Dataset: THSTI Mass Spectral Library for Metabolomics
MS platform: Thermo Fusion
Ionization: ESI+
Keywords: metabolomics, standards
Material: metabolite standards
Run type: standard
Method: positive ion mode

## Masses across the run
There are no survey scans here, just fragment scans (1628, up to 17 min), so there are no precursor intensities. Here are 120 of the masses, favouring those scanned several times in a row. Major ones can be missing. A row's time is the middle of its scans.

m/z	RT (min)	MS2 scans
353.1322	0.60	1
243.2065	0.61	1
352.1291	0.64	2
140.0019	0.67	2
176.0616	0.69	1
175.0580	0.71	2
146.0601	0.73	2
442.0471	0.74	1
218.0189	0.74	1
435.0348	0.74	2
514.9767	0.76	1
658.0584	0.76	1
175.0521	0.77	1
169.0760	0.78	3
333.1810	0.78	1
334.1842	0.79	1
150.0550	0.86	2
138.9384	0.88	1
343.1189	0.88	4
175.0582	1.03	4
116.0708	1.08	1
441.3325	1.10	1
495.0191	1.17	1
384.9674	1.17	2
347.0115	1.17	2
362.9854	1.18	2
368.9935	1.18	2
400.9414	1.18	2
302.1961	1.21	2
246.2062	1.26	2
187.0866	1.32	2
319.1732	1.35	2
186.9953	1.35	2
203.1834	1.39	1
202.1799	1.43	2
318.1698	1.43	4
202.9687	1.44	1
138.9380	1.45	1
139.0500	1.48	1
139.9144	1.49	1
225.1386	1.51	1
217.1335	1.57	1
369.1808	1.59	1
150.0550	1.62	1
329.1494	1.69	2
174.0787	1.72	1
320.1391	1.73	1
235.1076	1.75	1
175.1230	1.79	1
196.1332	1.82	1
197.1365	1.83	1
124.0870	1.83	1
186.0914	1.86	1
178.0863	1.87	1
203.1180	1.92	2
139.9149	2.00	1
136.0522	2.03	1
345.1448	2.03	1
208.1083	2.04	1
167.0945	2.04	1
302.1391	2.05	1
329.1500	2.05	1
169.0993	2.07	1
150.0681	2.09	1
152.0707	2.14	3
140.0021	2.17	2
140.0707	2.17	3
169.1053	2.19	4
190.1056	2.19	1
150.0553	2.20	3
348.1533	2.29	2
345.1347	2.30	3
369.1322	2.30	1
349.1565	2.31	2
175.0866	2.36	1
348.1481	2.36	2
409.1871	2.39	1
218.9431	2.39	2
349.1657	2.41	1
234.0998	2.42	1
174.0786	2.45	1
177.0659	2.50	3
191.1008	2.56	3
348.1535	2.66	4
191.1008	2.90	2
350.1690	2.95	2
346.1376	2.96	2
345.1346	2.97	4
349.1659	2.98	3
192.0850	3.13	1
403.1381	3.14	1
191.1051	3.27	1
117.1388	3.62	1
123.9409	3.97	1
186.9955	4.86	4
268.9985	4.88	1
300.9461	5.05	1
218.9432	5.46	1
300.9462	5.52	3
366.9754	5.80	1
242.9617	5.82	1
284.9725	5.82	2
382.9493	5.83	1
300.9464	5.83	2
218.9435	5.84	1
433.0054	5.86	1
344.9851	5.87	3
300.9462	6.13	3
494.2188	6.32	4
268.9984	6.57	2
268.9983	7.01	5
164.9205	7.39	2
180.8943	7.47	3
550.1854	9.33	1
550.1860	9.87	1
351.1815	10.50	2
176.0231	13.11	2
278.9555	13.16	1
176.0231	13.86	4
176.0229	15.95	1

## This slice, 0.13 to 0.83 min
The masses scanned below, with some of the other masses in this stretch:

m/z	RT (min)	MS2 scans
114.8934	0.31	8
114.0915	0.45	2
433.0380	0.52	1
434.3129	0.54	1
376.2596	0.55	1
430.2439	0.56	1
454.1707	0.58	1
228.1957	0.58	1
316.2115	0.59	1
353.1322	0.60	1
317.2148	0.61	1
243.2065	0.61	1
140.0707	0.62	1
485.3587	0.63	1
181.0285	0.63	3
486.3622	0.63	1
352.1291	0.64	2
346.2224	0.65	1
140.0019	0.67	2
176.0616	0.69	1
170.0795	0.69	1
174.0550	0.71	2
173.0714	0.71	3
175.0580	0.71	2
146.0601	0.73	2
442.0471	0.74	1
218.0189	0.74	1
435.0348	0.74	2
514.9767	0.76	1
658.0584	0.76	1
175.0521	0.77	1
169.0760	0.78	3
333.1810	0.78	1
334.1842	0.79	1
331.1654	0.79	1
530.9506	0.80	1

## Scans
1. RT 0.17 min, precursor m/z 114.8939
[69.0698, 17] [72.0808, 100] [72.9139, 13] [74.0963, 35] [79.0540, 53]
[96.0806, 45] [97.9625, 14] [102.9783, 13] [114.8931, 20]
Unassigned.

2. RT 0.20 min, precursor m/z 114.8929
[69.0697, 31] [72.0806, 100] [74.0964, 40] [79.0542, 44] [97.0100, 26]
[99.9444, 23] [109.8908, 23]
No confident match or formula.

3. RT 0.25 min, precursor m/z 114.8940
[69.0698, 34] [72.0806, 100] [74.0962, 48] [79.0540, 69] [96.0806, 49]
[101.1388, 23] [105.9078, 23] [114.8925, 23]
No annotation.

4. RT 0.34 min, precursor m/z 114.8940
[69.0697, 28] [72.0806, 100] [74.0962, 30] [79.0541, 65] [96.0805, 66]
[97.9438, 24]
Not annotated.

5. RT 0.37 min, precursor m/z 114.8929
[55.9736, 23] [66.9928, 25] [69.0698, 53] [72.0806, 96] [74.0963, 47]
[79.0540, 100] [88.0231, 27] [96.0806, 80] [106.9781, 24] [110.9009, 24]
No confident match or formula.

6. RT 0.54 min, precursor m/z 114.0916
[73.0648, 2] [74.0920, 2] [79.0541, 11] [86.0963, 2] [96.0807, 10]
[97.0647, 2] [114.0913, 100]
Ion formula C6H12NO+; adduct and structure open.
Peak formulas, by exact mass: 73.0648: C4H9O+ loss of C2H3N | 79.0541: C6H7+ loss of H2O + NH3 | 86.0963: C5H12N+ loss of CO | 96.0807: C6H10N+ loss of H2O | 97.0647: C6H9O+ loss of NH3 | 114.0913: precursor

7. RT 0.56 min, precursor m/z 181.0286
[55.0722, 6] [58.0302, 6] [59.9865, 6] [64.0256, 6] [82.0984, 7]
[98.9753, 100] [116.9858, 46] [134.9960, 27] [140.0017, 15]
Likely calcium adduct ion: CaC6H9N2O2+.

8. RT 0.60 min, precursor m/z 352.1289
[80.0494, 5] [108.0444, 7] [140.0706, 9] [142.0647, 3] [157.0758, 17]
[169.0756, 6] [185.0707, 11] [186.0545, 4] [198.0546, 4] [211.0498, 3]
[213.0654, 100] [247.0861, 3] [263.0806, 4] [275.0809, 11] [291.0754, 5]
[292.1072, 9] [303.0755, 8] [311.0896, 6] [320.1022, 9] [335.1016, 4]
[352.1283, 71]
C19H18N3O4+; most likely C19H17N3O4 as [M+H]+. No structure assigned.
Peak formulas, by exact mass: 80.0494: C5H6N+ | 108.0444: C6H6NO+ | 140.0706: C7H10NO2+ | 157.0758: C10H9N2+ loss of C9H9NO4 | 169.0756: C11H9N2+ loss of C8H9NO4 | 185.0707: C11H9N2O+ loss of C8H9NO3 | 186.0545: C11H8NO2+ loss of C8H10N2O2 | 213.0654: C12H9N2O2+ loss of C7H9NO2 | 263.0806: C16H11N2O2+ loss of C3H7NO2 | 275.0809: C17H11N2O2+ loss of C2H7NO2 | 291.0754: C17H11N2O3+ loss of C2H7NO | 292.1072: C17H14N3O2+ loss of C2H4O2 | 303.0755: C18H11N2O3+ | 320.1022: C18H14N3O3+ loss of CH4O | 352.1283: precursor

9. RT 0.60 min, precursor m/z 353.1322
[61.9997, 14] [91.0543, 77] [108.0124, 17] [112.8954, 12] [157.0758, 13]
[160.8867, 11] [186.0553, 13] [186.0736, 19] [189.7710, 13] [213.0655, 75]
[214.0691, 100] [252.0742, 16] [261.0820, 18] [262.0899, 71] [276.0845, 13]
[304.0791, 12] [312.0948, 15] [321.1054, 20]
Ion formula C19H18N3O4+; adduct and structure open. The selected precursor is its M+1 isotope peak.

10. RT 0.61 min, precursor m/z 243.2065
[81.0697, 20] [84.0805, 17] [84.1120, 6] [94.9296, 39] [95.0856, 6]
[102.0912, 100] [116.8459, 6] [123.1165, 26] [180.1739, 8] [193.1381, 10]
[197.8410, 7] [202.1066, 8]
Ion formula C13H27N2O2+; adduct and structure open. Another ion of the same compound would help confirm this.
Peak formulas, by exact mass: 81.0697: C6H9+ loss of C7H18N2O2 | 84.0805: C5H10N+ loss of C8H17NO2 | 95.0856: C7H11+ loss of C6H16N2O2 | 102.0912: C5H12NO+ loss of C8H15NO | 123.1165: C9H15+ loss of C4H12N2O2 | 180.1739: C12H22N+ loss of CH5NO2

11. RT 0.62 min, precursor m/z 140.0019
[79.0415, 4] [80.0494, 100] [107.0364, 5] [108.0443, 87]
No annotation.

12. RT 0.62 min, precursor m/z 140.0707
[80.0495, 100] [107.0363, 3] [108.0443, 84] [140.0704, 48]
Ion formula C7H10NO2+; adduct and structure open.
Peak formulas, by exact mass: 80.0495: C5H6N+ loss of C2H4O2 | 108.0443: C6H6NO+ loss of CH4O | 140.0704: precursor

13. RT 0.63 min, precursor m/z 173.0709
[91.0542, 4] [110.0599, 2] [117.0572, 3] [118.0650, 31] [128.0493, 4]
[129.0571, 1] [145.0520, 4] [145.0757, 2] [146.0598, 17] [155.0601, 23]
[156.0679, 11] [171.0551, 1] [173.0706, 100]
C10H9N2O+; most likely C10H8N2O as [M+H]+. No structure assigned.
Peak formulas, by exact mass: 91.0542: C7H7+ loss of C3H2N2O | 117.0572: C8H7N+• | 118.0650: C8H8N+ loss of C2HNO | 128.0493: C9H6N+ loss of CH3NO | 145.0520: C9H7NO+• | 145.0757: C9H9N2+ loss of CO | 146.0598: C9H8NO+ loss of HCN | 155.0601: C10H7N2+ loss of H2O | 156.0679: C10H8N2+• | 173.0706: precursor

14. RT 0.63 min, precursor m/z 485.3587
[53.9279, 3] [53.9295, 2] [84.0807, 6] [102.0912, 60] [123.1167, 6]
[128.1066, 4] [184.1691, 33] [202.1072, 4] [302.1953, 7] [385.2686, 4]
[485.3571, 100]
C26H49N2O6+; most likely C26H48N2O6 as [M+H]+. No structure assigned.
Ranked candidates for C26H48N2O6 [M+H]+: CC1(C)CC(OC(=O)CCC(=O)OC2CC(C)(C)N(CCO)C(C)(C)C2)CC(C)(C)N1CCO: 49% | CCON1C(C)(C)CC(OC(=O)CCC(=O)OC2CC(C)(C)N(OCC)C(C)(C)C2)CC1(C)C: 5% | none of these: 46%
Peak formulas, by exact mass: 84.0807: C5H10N+ | 102.0912: C5H12NO+ | 123.1167: C9H15+ | 128.1066: C7H14NO+ | 184.1691: C11H22NO+ | 202.1072: C9H16NO4+ | 302.1953: C15H28NO5+ loss of C11H21NO | 385.2686: C20H37N2O5+ loss of C6H12O | 485.3571: precursor

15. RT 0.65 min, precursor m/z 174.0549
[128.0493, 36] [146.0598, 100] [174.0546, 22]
C10H8NO2+; most likely C10H7NO2 as [M+H]+. No structure assigned.
Peak formulas, by exact mass: 128.0493: C9H6N+ loss of CH2O2 | 146.0598: C9H8NO+ loss of CO | 174.0546: precursor

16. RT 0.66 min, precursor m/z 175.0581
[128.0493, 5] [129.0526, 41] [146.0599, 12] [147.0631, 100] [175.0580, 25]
Ion formula C10H8NO2+; adduct and structure open. The selected precursor is its M+1 isotope peak.

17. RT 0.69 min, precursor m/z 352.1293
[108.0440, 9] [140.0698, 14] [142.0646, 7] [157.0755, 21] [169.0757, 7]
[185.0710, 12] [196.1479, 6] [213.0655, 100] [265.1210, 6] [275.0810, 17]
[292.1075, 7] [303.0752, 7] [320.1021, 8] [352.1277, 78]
C19H18N3O4+; most likely C19H17N3O4 as [M+H]+. No structure assigned.
Peak formulas, by exact mass: 108.0440: C6H6NO+ | 140.0698: C7H10NO2+ | 142.0646: C10H8N+ | 157.0755: C10H9N2+ loss of C9H9NO4 | 169.0757: C11H9N2+ loss of C8H9NO4 | 185.0710: C11H9N2O+ loss of C8H9NO3 | 213.0655: C12H9N2O2+ loss of C7H9NO2 | 275.0810: C17H11N2O2+ loss of C2H7NO2 | 292.1075: C17H14N3O2+ loss of C2H4O2 | 320.1021: C18H14N3O3+ loss of CH4O | 352.1277: precursor

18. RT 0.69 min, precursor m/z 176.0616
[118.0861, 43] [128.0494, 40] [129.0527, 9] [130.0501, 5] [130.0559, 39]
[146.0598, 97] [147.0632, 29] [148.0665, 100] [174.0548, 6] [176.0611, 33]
Ion formula C10H8NO2+; adduct and structure open. The selected precursor is its M+2 isotope peak.

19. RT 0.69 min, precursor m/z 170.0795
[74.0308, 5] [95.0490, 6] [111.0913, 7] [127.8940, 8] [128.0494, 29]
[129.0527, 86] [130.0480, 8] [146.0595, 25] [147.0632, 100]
Low-mass fragments fit 95.0490 C6H7O+.

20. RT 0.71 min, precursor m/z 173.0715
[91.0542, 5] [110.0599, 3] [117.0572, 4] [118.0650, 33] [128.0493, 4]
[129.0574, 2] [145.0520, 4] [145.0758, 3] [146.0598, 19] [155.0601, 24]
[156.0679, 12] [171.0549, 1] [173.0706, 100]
C10H9N2O+; most likely C10H8N2O as [M+H]+. No structure assigned.
Peak formulas, by exact mass: 91.0542: C7H7+ loss of C3H2N2O | 117.0572: C8H7N+• | 118.0650: C8H8N+ loss of C2HNO | 128.0493: C9H6N+ loss of CH3NO | 145.0520: C9H7NO+• | 145.0758: C9H9N2+ loss of CO | 146.0598: C9H8NO+ loss of HCN | 155.0601: C10H7N2+ loss of H2O | 156.0679: C10H8N2+• | 173.0706: precursor

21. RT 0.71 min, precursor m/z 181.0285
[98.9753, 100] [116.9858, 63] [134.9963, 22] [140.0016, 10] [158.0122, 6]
Likely calcium adduct ion: CaC6H9N2O2+.

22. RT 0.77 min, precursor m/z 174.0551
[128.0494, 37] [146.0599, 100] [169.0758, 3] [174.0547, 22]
C10H8NO2+; most likely C10H7NO2 as [M+H]+. No structure assigned.
Peak formulas, by exact mass: 128.0494: C9H6N+ loss of CH2O2 | 146.0599: C9H8NO+ loss of CO | 174.0547: precursor

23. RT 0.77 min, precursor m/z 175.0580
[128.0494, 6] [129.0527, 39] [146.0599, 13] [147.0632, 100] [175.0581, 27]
Tentative composition C10H8NO2+. The selected precursor is its M+1 isotope peak.

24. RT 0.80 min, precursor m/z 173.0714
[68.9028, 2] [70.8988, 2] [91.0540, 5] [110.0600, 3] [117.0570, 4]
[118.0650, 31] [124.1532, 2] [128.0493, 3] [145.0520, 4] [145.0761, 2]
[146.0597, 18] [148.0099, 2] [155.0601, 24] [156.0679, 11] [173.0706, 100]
C10H9N2O+; most likely C10H8N2O as [M+H]+. No structure assigned.
Peak formulas, by exact mass: 91.0540: C7H7+ loss of C3H2N2O | 117.0570: C8H7N+• | 118.0650: C8H8N+ loss of C2HNO | 128.0493: C9H6N+ loss of CH3NO | 145.0520: C9H7NO+• | 145.0761: C9H9N2+ loss of CO | 146.0597: C9H8NO+ loss of HCN | 155.0601: C10H7N2+ loss of H2O | 156.0679: C10H8N2+• | 173.0706: precursor

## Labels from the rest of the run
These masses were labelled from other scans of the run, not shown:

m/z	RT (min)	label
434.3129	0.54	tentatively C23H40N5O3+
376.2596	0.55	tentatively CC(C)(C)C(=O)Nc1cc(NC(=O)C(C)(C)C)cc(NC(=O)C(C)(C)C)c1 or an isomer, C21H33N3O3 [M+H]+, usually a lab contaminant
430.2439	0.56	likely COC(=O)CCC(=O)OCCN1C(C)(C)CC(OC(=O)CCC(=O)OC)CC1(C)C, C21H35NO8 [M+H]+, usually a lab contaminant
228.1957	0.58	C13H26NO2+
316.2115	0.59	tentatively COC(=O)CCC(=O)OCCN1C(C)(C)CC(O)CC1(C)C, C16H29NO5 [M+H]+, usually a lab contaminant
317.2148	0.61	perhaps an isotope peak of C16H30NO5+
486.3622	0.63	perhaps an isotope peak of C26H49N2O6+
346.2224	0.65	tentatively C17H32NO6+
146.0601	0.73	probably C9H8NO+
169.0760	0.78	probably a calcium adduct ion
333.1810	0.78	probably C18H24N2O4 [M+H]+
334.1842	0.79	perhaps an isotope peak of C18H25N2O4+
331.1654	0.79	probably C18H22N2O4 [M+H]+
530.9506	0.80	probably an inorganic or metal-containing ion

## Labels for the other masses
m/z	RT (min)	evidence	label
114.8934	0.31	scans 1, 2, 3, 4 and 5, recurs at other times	no label (perhaps background, or a peak's tail)
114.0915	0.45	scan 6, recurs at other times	C6H12NO+ (perhaps background, or a peak's tail)
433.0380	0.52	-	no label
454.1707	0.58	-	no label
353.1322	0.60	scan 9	perhaps an isotope peak of C19H18N3O4+
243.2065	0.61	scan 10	probably C13H27N2O2+
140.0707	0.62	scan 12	C7H10NO2+
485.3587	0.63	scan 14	probably C26H48N2O6 [M+H]+
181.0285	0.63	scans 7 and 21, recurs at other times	probably a calcium adduct ion (perhaps background, or a peak's tail)
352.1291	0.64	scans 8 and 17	probably C19H17N3O4 [M+H]+
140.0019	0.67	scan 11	no label
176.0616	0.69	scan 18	perhaps an isotope peak of C10H8NO2+
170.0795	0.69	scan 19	no label
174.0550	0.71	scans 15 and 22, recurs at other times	probably C10H7NO2 [M+H]+ (perhaps background, or a peak's tail)
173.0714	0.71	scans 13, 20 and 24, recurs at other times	probably C10H8N2O [M+H]+ (perhaps background, or a peak's tail)
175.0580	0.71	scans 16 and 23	perhaps an isotope peak of C10H8NO2+
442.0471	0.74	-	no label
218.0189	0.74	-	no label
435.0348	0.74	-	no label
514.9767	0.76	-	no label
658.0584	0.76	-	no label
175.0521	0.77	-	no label